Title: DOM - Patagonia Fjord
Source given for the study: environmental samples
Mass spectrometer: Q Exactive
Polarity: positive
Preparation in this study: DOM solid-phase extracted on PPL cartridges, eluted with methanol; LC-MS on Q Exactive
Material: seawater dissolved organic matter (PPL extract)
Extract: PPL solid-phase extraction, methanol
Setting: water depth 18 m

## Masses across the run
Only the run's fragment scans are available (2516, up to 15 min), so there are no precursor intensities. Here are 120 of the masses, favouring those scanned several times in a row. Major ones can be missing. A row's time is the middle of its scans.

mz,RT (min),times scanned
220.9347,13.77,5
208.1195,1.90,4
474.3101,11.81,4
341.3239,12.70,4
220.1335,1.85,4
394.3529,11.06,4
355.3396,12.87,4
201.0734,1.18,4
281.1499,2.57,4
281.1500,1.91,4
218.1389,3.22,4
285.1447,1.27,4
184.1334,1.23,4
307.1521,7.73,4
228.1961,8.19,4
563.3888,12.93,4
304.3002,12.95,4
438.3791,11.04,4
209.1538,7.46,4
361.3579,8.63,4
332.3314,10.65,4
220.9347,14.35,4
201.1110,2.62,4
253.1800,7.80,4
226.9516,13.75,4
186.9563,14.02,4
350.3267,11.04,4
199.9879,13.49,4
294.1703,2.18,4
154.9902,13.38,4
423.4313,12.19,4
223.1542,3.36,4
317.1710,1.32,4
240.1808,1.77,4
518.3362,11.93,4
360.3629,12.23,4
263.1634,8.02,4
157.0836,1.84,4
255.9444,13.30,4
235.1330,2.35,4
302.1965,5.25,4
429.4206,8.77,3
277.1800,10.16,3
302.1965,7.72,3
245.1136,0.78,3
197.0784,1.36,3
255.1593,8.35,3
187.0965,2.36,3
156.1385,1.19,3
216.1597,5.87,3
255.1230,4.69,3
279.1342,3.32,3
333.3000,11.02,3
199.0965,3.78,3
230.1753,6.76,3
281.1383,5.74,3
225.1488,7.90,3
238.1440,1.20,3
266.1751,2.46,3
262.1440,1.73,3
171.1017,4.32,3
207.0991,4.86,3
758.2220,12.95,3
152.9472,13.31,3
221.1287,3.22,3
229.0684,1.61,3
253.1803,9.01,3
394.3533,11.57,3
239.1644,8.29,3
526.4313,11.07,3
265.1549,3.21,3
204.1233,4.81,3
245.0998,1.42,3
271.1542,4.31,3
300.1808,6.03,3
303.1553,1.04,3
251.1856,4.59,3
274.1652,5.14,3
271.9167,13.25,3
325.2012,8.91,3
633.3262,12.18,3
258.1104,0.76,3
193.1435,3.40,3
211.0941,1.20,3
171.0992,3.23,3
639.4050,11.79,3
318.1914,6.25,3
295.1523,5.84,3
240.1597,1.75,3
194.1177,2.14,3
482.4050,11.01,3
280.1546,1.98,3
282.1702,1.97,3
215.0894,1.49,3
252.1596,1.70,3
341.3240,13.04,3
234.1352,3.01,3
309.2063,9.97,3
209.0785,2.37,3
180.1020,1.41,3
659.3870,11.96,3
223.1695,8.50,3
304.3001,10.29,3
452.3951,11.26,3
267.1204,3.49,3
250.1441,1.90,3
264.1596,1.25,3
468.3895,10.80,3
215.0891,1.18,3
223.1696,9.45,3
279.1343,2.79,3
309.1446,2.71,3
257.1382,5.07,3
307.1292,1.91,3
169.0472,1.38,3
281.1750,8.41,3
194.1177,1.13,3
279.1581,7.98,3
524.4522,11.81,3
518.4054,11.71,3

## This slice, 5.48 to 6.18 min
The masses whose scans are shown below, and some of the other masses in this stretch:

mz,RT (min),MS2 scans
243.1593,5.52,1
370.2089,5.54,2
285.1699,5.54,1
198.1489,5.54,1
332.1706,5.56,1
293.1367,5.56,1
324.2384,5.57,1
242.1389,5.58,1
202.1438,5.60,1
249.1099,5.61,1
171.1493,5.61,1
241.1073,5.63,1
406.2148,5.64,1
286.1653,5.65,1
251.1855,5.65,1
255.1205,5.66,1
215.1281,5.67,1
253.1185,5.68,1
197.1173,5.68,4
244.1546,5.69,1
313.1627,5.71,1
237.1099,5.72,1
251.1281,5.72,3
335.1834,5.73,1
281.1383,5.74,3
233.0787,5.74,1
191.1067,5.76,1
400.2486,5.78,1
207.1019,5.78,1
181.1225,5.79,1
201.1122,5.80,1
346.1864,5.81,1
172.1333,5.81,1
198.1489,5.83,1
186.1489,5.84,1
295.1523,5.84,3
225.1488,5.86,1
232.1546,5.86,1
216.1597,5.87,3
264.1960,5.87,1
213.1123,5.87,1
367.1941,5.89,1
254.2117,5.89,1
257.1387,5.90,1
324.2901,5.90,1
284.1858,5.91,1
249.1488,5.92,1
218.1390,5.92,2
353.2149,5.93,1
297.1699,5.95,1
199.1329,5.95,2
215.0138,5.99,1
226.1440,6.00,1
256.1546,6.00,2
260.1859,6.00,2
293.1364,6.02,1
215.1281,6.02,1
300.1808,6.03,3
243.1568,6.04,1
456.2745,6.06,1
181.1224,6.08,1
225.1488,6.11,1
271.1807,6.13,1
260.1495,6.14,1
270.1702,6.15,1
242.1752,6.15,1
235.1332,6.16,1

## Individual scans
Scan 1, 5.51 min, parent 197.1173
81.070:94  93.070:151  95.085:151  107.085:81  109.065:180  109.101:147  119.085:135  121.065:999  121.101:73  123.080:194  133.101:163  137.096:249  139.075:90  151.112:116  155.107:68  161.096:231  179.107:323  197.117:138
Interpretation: The ion is C11H17O3+. Estimated probability 1.00.
Assigned peaks: 81.070 C6H9+ | 93.070 C7H9+ | 95.085 C7H11+ | 107.085 C8H11+ (C3H6O3 lost) | 109.065 C7H9O+ (C4H8O2 lost) | 109.101 C8H13+ (C3H4O3 lost) | 119.085 C9H11+ (C2H6O3 lost) | 121.065 C8H9O+ (C3H8O2 lost) | 137.096 C9H13O+ (C2H4O2 lost) | 139.075 C8H11O2+ (C3H6O lost) | 151.112 C10H15O+ (CH2O2 lost) | 155.107 C9H15O2+ (C2H2O lost) | 161.096 C11H13O+ (2 H2O lost) | 179.107 C11H15O2+ (H2O lost) | 197.117 C11H17O3+ (precursor)

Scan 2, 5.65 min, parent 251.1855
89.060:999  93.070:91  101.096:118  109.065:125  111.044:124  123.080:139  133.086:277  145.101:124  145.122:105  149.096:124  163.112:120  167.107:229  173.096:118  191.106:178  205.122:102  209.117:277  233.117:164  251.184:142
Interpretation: Ion C12H27O5+, likely [M+H]+ of C12H26O5; structure open. Estimated probability 0.82.
Assigned peaks: 89.060 C4H9O2+ | 93.070 C7H9+ | 101.096 C6H13O+ | 109.065 C7H9O+ | 111.044 C6H7O2+ | 145.122 C8H17O2+ | 149.096 C10H13O+ | 163.112 C11H15O+ | 167.107 C10H15O2+ | 251.184 C12H27O5+ (precursor)
Ranked candidates for C12H26O5 [M+H]+: Tetraethyleneglycol monobutyl ether, CCCCOCCOCCOCCOCCO: 0.38 | other: 0.62

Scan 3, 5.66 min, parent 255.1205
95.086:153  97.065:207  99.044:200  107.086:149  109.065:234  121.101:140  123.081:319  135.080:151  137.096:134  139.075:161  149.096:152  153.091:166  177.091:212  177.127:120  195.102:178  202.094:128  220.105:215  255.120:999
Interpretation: Ion formula probably C11H20NaO5+. This ion alone may not settle the call. Estimated probability 0.76.
Assigned peaks: 95.086 C7H11+ | 97.065 C6H9O+ | 99.044 C5H7O2+ | 107.086 C8H11+ | 109.065 C7H9O+ | 135.080 C9H11O+ | 137.096 C9H13O+ | 139.075 C8H11O2+ | 149.096 C10H13O+ | 153.091 C9H13O2+ | 177.091 C11H13O2+ | 195.102 C11H15O3+ | 255.120 C11H20NaO5+ (precursor)

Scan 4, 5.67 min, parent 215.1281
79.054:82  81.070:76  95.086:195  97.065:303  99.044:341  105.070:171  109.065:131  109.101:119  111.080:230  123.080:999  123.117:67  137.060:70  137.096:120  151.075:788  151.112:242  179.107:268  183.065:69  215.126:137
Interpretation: The ion is C11H19O4+. Estimated probability 1.00.
Assigned peaks: 79.054 C6H7+ | 81.070 C6H9+ | 95.086 C7H11+ | 97.065 C6H9O+ | 99.044 C5H7O2+ | 105.070 C8H9+ | 109.065 C7H9O+ | 109.101 C8H13+ | 111.080 C7H11O+ | 123.117 C9H15+ (C2H4O4 lost) | 137.060 C8H9O2+ | 137.096 C9H13O+ (C2H6O3 lost) | 151.075 C9H11O2+ | 151.112 C10H15O+ (CH2O2 + H2O lost) | 179.107 C11H15O2+ (2 H2O lost) | 215.126 C11H19O4+ (precursor)

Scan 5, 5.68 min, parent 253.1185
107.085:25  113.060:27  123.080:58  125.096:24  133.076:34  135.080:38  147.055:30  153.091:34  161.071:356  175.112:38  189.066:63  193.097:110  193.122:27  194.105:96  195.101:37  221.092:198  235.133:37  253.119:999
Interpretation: Ion C12H17N2O4+, likely [M+H]+ of C12H16N2O4; structure open. Estimated probability 0.95.
Assigned peaks: 107.085 C8H11+ | 113.060 C6H9O2+ | 125.096 C8H13O+ | 133.076 C8H9N2+ | 135.080 C9H11O+ | 147.055 C8H7N2O+ | 153.091 C9H13O2+ | 161.071 C9H9N2O+ (C3H8O3 lost) | 189.066 C10H9N2O2+ | 193.097 C10H13N2O2+ (C2H4O2 lost) | 194.105 C10H14N2O2+• | 195.101 C11H15O3+ (CH2N2O lost) | 221.092 C11H13N2O3+ (CH4O lost) | 253.119 C12H17N2O4+ (precursor)
Ranked candidates for C12H16N2O4 [M+H]+: methyl 3-[5-(3-methoxy-3-oxopropyl)pyrazin-2-yl]propanoate, COC(=O)CCc1cnc(CCC(=O)OC)cn1: 0.11 | other: 0.89

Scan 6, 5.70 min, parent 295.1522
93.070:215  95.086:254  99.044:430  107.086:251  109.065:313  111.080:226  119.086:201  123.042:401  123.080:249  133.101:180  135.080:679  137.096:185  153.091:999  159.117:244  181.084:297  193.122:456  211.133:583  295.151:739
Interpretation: Ion formula probably C14H24NaO5+. A better scan would help confirm this. Estimated probability 0.73.
Assigned peaks: 93.070 C7H9+ | 95.086 C7H11+ | 99.044 C5H7O2+ | 107.086 C8H11+ | 109.065 C7H9O+ | 111.080 C7H11O+ | 119.086 C9H11+ | 123.042 C5H8NaO2+ | 135.080 C9H11O+ | 137.096 C9H13O+ | 153.091 C9H13O2+ | 159.117 C12H15+ | 181.084 C8H14NaO3+ | 193.122 C12H17O2+ | 211.133 C12H19O3+ (C2H5NaO2 lost) | 295.151 C14H24NaO5+ (precursor)

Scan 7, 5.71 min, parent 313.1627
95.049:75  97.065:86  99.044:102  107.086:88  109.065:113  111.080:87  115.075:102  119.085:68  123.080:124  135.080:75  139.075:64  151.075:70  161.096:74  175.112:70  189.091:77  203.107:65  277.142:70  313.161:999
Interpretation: Ion formula probably C14H26NaO6+. This ion alone may not settle the call. Estimated probability 0.70.
Assigned peaks: 95.049 C6H7O+ | 97.065 C6H9O+ | 99.044 C5H7O2+ | 107.086 C8H11+ | 109.065 C7H9O+ | 111.080 C7H11O+ | 115.075 C6H11O2+ | 119.085 C9H11+ | 135.080 C9H11O+ | 139.075 C8H11O2+ | 151.075 C9H11O2+ | 161.096 C11H13O+ | 175.112 C12H15O+ | 189.091 C12H13O2+ | 203.107 C13H15O2+ | 313.161 C14H26NaO6+ (precursor)

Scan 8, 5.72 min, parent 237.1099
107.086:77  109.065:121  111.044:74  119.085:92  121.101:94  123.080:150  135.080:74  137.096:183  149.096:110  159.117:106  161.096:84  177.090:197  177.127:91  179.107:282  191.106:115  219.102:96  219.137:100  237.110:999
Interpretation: Ion formula probably C11H18NaO4+. Estimated probability 0.59.
Assigned peaks: 107.086 C8H11+ | 109.065 C7H9O+ | 111.044 C6H7O2+ | 119.085 C9H11+ | 135.080 C9H11O+ | 137.096 C9H13O+ | 149.096 C10H13O+ | 161.096 C11H13O+ | 179.107 C11H15O2+ | 237.110 C11H18NaO4+ (precursor)

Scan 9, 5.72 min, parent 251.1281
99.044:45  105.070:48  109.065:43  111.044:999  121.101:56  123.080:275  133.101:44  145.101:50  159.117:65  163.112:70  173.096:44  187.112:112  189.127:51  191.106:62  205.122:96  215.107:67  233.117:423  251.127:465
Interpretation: The ion is C14H19O4+. Estimated probability 0.99.
Assigned peaks: 99.044 C5H7O2+ | 105.070 C8H9+ | 109.065 C7H9O+ | 111.044 C6H7O2+ | 145.101 C11H13+ | 159.117 C12H15+ (C2H4O4 lost) | 163.112 C11H15O+ (C3H4O3 lost) | 173.096 C12H13O+ (C2H6O3 lost) | 187.112 C13H15O+ (CH2O2 + H2O lost) | 189.127 C13H17O+ (CH2O3 lost) | 191.106 C12H15O2+ (C2H4O2 lost) | 205.122 C13H17O2+ (CH2O2 lost) | 215.107 C14H15O2+ (2 H2O lost) | 233.117 C14H17O3+ (H2O lost) | 251.127 C14H19O4+ (precursor)

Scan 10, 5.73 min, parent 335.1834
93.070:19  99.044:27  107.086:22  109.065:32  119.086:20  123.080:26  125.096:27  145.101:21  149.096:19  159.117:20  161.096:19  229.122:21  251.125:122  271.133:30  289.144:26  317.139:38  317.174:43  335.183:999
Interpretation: Ion formula probably C17H28NaO5+. This spectrum alone may not be enough to confirm it. Estimated probability 0.71.
Assigned peaks: 93.070 C7H9+ | 99.044 C5H7O2+ | 107.086 C8H11+ | 109.065 C7H9O+ | 119.086 C9H11+ | 125.096 C8H13O+ | 145.101 C11H13+ | 149.096 C10H13O+ | 159.117 C12H15+ | 161.096 C11H13O+ | 229.122 C15H17O2+ | 251.125 C12H20NaO4+ (C5H8O lost) | 335.183 C17H28NaO5+ (precursor)

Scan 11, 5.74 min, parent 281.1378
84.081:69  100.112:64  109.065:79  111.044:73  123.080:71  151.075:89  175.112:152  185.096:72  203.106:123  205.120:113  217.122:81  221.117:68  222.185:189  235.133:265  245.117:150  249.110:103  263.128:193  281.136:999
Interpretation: Mass differences fit H2O to 263.128, 2 H2O to 245.117, CH2O2 to 235.133, CH2O2 + H2O to 217.122. Small ions: 151.075 C9H11O2+, 111.044 C6H7O2+, 109.065 C7H9O+, 100.112 C6H14N+, 84.081 C5H10N+. Possible markers: 84.081 (lysine or pipecolate immonium). Formula: undetermined. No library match.

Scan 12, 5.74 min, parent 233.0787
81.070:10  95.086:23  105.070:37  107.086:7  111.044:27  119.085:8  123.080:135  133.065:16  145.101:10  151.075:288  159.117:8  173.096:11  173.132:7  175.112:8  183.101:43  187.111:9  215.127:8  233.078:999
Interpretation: Ion formula probably C11H14NaO4+. Estimated probability 0.50.
Assigned peaks: 95.086 C7H11+ | 105.070 C8H9+ | 111.044 C6H7O2+ | 133.065 C9H9O+ | 151.075 C9H11O2+ (C2H3NaO2 lost) | 233.078 C11H14NaO4+ (precursor)

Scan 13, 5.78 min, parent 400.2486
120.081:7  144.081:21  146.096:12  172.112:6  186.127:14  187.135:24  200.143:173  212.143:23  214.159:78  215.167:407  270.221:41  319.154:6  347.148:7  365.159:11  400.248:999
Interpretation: Ion formula probably C24H34NO4+. Estimated probability 0.77.
Assigned peaks: 144.081 C10H10N+ | 200.143 C14H18N+ | 212.143 C15H18N+ | 214.159 C15H20N+ | 215.167 C15H21N+• | 270.221 C19H28N+ | 400.248 C24H34NO4+ (precursor)

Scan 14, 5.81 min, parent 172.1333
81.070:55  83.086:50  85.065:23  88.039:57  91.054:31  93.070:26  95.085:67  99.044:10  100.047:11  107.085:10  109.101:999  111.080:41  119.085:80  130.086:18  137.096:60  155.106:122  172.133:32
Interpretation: Ion C9H18NO2+, likely [M+NH4]+ of C9H14O2; structure open. Estimated probability 0.83.
Assigned peaks: 81.070 C6H9+ (C3H9NO2 lost) | 83.086 C6H11+ (C3H7NO2 lost) | 95.085 C7H11+ (C2H7NO2 lost) | 109.101 C8H13+ (CH5NO2 lost) | 111.080 C7H11O+ (C2H7NO lost) | 119.085 C9H11+ (2 H2O + NH3 lost) | 137.096 C9H13O+ (H2O + NH3 lost) | 155.106 C9H15O2+ (NH3 lost) | 172.133 C9H18NO2+ (precursor)

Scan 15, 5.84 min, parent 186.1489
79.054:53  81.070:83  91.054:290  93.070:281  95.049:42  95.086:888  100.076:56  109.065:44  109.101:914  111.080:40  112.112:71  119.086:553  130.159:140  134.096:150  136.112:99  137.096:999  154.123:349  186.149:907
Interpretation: The ion is C10H20NO2+. Estimated probability 1.00.
Assigned peaks: 79.054 C6H7+ | 81.070 C6H9+ | 91.054 C7H7+ | 93.070 C7H9+ | 95.049 C6H7O+ | 95.086 C7H11+ (C3H9NO2 lost) | 100.076 C5H10NO+ (C5H10O lost) | 109.065 C7H9O+ | 109.101 C8H13+ (C2H7NO2 lost) | 112.112 C7H14N+ (C3H6O2 lost) | 119.086 C9H11+ | 130.159 C8H20N+ (C2O2 lost) | 134.096 C9H12N+ | 136.112 C9H14N+ | 137.096 C9H13O+ | 154.123 C9H16NO+ (CH4O lost) | 186.149 C10H20NO2+ (precursor)

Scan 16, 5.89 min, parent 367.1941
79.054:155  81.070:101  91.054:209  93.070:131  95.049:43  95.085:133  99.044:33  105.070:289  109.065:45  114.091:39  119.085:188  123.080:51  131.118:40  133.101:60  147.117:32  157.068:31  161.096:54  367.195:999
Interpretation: Small ions: 147.117 C11H15+, 131.118 C6H15N2O+, 119.085 C9H11+, 114.091 C6H12NO+, 109.065 C7H9O+, 105.070 C8H9+, 99.044 C5H7O2+, 95.085 C7H11+, 95.049 C6H7O+, 93.070 C7H9+, 91.054 C7H7+, 81.070 C6H9+, 79.054 C6H7+. Possible markers: 91.054 (benzyl or tropylium). Formula: undetermined. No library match.

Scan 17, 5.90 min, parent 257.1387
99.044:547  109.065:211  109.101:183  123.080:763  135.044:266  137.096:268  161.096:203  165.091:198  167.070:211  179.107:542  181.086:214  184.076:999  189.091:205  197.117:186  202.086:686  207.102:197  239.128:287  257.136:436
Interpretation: Mass differences fit H2O to 239.128, C2H4O2 to 197.117. Small ions: 167.070 C9H11O3+, 165.091 C10H13O2+, 137.096 C9H13O+, 109.101 C8H13+, 109.065 C7H9O+, 99.044 C5H7O2+. Formula: undetermined. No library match.

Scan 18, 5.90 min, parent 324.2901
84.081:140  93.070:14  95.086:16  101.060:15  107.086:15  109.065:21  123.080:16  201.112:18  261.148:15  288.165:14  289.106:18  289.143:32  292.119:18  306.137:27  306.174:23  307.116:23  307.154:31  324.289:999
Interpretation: Ion formula probably C20H38NO2+. Estimated probability 0.87.
Assigned peaks: 84.081 C5H10N+ | 93.070 C7H9+ | 95.086 C7H11+ | 101.060 C5H9O2+ | 107.086 C8H11+ | 109.065 C7H9O+ | 324.289 C20H38NO2+ (precursor)

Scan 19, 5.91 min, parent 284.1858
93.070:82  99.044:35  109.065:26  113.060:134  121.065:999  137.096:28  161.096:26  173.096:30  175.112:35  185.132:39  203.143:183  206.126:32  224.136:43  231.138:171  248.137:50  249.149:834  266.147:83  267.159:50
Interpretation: Ion C15H26NO4+, likely [M+NH4]+ of C15H22O4; structure open. Estimated probability 1.00.
Assigned peaks: 93.070 C7H9+ | 113.060 C6H9O2+ | 121.065 C8H9O+ | 203.143 C14H19O+ | 231.138 C15H19O2+ (2 H2O + NH3 lost) | 249.149 C15H21O3+ (H2O + NH3 lost) | 267.159 C15H23O4+ (NH3 lost)

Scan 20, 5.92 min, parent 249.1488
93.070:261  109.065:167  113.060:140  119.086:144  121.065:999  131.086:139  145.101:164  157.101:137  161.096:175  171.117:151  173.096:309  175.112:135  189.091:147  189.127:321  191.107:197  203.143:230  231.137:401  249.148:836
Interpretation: The ion is C15H21O3+. A better scan would help confirm this. Estimated probability 0.98.
Assigned peaks: 93.070 C7H9+ | 109.065 C7H9O+ | 113.060 C6H9O2+ | 119.086 C9H11+ | 121.065 C8H9O+ | 131.086 C10H11+ | 145.101 C11H13+ | 157.101 C12H13+ (C3H8O3 lost) | 161.096 C11H13O+ (C4H8O2 lost) | 171.117 C13H15+ (C2H6O3 lost) | 173.096 C12H13O+ (C3H8O2 lost) | 175.112 C12H15O+ (C3H6O2 lost) | 189.091 C12H13O2+ (C3H8O lost) | 189.127 C13H17O+ (C2H4O2 lost) | 191.107 C12H15O2+ (C3H6O lost) | 203.143 C14H19O+ (CH2O2 lost) | 231.137 C15H19O2+ (H2O lost) | 249.148 C15H21O3+ (precursor)

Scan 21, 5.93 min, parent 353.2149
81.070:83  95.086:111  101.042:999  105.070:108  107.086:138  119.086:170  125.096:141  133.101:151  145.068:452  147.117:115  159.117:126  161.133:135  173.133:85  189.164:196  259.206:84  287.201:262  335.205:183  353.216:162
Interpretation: Mass differences fit H2O to 335.205. Candidate ion formulas, none certain: C20H33O3S+, score 0.75. Assuming C20H33O3S+: fragment formulas: 335.205 C20H31O2S+, 287.201 C19H27O2+, 259.206 C18H27O+, 189.164 C14H21+, 173.133 C13H17+, 161.133 C12H17+, 159.117 C12H15+, 147.117 C11H15+, 145.068 C7H13OS+, 125.096 C8H13O+, 119.086 C9H11+, 107.086 C8H11+, 105.070 C8H9+, 101.042 C5H9S+, 95.086 C7H11+, 81.070 C6H9+. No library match.

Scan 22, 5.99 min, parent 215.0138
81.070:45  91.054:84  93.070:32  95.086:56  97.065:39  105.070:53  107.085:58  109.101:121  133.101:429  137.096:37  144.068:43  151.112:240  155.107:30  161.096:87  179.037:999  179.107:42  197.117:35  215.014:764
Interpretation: Ion formula probably C9H9Cl2N2+. Estimated probability 0.63.
Assigned peaks: 81.070 C6H9+ | 91.054 C7H7+ | 105.070 C8H9+ | 179.037 C9H8ClN2+ (HCl lost) | 215.014 C9H9Cl2N2+ (precursor)

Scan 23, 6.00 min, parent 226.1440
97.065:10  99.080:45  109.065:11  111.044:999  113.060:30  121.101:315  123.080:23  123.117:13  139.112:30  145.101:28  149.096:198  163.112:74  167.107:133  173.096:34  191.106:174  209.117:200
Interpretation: The ion is C12H20NO3+. Estimated probability 1.00.
Assigned peaks: 99.080 C6H11O+ | 111.044 C6H7O2+ | 149.096 C10H13O+ (C2H7NO2 lost) | 163.112 C11H15O+ (CH5NO2 lost) | 167.107 C10H15O2+ (C2H5NO lost) | 191.106 C12H15O2+ (H2O + NH3 lost) | 209.117 C12H17O3+ (NH3 lost)

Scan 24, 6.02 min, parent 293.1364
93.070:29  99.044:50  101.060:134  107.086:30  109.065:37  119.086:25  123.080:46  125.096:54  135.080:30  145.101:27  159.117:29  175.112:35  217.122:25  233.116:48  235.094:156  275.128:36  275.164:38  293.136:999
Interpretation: Ion formula probably C14H22NaO5+. Estimated probability 0.60.
Assigned peaks: 93.070 C7H9+ | 99.044 C5H7O2+ | 101.060 C5H9O2+ | 107.086 C8H11+ | 109.065 C7H9O+ | 119.086 C9H11+ | 125.096 C8H13O+ | 135.080 C9H11O+ | 145.101 C11H13+ | 159.117 C12H15+ | 175.112 C12H15O+ | 217.122 C14H17O2+ | 233.116 C12H18NaO3+ (C2H4O2 lost) | 235.094 C11H16NaO4+ (C3H6O lost) | 293.136 C14H22NaO5+ (precursor)

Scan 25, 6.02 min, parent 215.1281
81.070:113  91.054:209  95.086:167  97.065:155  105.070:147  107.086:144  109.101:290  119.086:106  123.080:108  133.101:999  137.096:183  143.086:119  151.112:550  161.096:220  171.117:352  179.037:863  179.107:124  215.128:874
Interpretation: Tentatively the lipid FA 11:2;O2 (C11H18O4, [M+H]+). Estimated probability 0.58.
Assigned peaks: 81.070 C6H9+ | 91.054 C7H7+ | 95.086 C7H11+ | 97.065 C6H9O+ | 105.070 C8H9+ | 107.086 C8H11+ | 109.101 C8H13+ | 119.086 C9H11+ | 137.096 C9H13O+ (C2H6O3 lost) | 143.086 C11H11+ | 151.112 C10H15O+ (CH2O2 + H2O lost) | 161.096 C11H13O+ (3 H2O lost) | 179.107 C11H15O2+ (2 H2O lost) | 215.128 C11H19O4+ (precursor)

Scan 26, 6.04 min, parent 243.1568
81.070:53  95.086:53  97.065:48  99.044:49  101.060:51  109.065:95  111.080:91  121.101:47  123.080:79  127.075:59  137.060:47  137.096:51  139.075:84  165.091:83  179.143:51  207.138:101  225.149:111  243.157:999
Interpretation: Formula: undetermined. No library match.

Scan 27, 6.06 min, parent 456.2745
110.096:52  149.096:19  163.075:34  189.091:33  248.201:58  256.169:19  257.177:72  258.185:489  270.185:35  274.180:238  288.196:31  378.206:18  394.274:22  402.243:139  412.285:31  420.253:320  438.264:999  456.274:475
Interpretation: The ion is C27H38NO5+. Estimated probability 0.99.
Assigned peaks: 110.096 C7H12N+ | 248.201 C16H26NO+ | 258.185 C17H24NO+ | 274.180 C17H24NO2+ | 402.243 C27H32NO2+ (3 H2O lost) | 420.253 C27H34NO3+ (2 H2O lost) | 438.264 C27H36NO4+ (H2O lost) | 456.274 C27H38NO5+ (precursor)

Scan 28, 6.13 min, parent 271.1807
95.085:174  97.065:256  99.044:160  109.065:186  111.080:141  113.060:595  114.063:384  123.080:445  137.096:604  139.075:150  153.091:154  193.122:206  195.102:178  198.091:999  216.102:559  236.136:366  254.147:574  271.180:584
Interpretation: Ion formula probably C17H23N2O+.

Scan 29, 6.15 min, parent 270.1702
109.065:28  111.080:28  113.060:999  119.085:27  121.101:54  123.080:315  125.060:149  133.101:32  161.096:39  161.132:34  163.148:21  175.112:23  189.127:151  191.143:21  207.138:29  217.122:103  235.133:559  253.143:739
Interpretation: The ion is C14H24NO4+. Estimated probability 1.00.
Assigned peaks: 113.060 C6H9O2+ | 125.060 C7H9O2+ | 189.127 C13H17O+ | 217.122 C14H17O2+ (2 H2O + NH3 lost) | 235.133 C14H19O3+ (H2O + NH3 lost) | 253.143 C14H21O4+ (NH3 lost)

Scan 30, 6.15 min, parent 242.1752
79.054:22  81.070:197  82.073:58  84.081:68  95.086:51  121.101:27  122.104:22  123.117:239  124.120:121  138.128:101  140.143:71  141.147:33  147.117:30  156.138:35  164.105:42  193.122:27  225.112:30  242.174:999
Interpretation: Ion C13H24NO3+, likely [M+H]+ of C13H23NO3; structure open. Estimated probability 0.82.
Assigned peaks: 79.054 C6H7+ | 81.070 C6H9+ | 84.081 C5H10N+ | 95.086 C7H11+ | 123.117 C9H15+ | 138.128 C9H16N+ | 140.143 C9H18N+ | 147.117 C11H15+ | 156.138 C9H18NO+ (C4H6O2 lost) | 193.122 C12H17O2+ | 242.174 C13H24NO3+ (precursor)
Ranked candidates for C13H23NO3 [M+H]+: CC1(C)CC(OC(=O)C2CC2)CC(C)(C)N1O: 0.10 | C=C(C)C(=O)OC1CC(C)(C)N(O)C(C)(C)C1: 0.05 | other: 0.85

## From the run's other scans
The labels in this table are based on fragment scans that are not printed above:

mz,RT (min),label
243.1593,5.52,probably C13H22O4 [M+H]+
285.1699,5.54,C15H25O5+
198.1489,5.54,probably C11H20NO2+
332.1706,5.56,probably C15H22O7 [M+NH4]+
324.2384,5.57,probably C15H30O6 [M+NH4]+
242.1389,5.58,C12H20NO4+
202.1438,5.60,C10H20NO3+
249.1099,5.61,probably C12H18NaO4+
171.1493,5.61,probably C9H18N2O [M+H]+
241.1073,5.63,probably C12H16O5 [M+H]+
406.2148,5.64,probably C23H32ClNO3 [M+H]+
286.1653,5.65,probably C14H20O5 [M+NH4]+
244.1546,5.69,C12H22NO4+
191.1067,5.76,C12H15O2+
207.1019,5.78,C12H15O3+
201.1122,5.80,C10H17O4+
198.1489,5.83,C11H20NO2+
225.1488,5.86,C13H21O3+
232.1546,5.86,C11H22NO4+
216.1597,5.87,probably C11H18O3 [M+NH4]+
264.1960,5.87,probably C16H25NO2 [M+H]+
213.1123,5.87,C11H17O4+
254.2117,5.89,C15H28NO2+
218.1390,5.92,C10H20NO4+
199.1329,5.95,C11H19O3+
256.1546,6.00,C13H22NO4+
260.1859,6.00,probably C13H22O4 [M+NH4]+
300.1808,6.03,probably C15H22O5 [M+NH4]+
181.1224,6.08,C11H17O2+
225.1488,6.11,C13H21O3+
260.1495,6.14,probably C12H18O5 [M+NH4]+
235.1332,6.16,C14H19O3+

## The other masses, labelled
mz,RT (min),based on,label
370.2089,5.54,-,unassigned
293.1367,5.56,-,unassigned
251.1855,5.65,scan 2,probably C12H26O5 [M+H]+
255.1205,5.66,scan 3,tentatively C11H20NaO5+
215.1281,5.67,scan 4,C11H19O4+
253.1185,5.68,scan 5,probably C12H16N2O4 [M+H]+
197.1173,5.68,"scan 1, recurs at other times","C11H17O3+ (perhaps background, or a peak's tail)"
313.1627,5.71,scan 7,tentatively C14H26NaO6+
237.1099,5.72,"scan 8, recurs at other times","tentatively C11H18NaO4+ (perhaps background, or a peak's tail)"
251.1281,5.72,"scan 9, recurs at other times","C14H19O4+ (perhaps background, or a peak's tail)"
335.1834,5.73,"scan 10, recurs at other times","tentatively C17H28NaO5+ (perhaps background, or a peak's tail)"
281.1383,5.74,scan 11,unassigned
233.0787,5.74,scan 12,tentatively C11H14NaO4+
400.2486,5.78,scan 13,tentatively C24H34NO4+
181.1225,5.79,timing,probably [M+H-H2O]+ of the molecule that gives 216.1597 (C11H18O3)
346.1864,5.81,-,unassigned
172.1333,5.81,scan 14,probably C9H14O2 [M+NH4]+
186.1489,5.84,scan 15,C10H20NO2+
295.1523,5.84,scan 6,tentatively C14H24NaO5+
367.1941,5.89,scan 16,unassigned
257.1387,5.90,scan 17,unassigned
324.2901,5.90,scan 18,tentatively C20H38NO2+
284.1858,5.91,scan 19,probably C15H22O4 [M+NH4]+
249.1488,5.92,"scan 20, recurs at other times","probably C15H21O3+ (perhaps background, or a peak's tail)"
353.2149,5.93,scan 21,unassigned
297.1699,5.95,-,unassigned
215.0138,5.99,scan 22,tentatively C9H9Cl2N2+
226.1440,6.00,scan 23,C12H20NO3+
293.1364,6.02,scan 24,tentatively C14H22NaO5+
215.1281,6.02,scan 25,"tentatively FA 11:2;O2, C11H18O4 [M+H]+"
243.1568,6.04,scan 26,unassigned
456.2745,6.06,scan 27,C27H38NO5+
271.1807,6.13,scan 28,tentatively C17H23N2O+
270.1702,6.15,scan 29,C14H24NO4+
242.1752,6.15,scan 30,probably C13H23NO3 [M+H]+

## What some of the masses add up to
- At 5.87 min, 2 masses probably come from one molecule, C11H18O3: 216.1597 [M+NH4]+ and 181.1225 [M+H-H2O]+.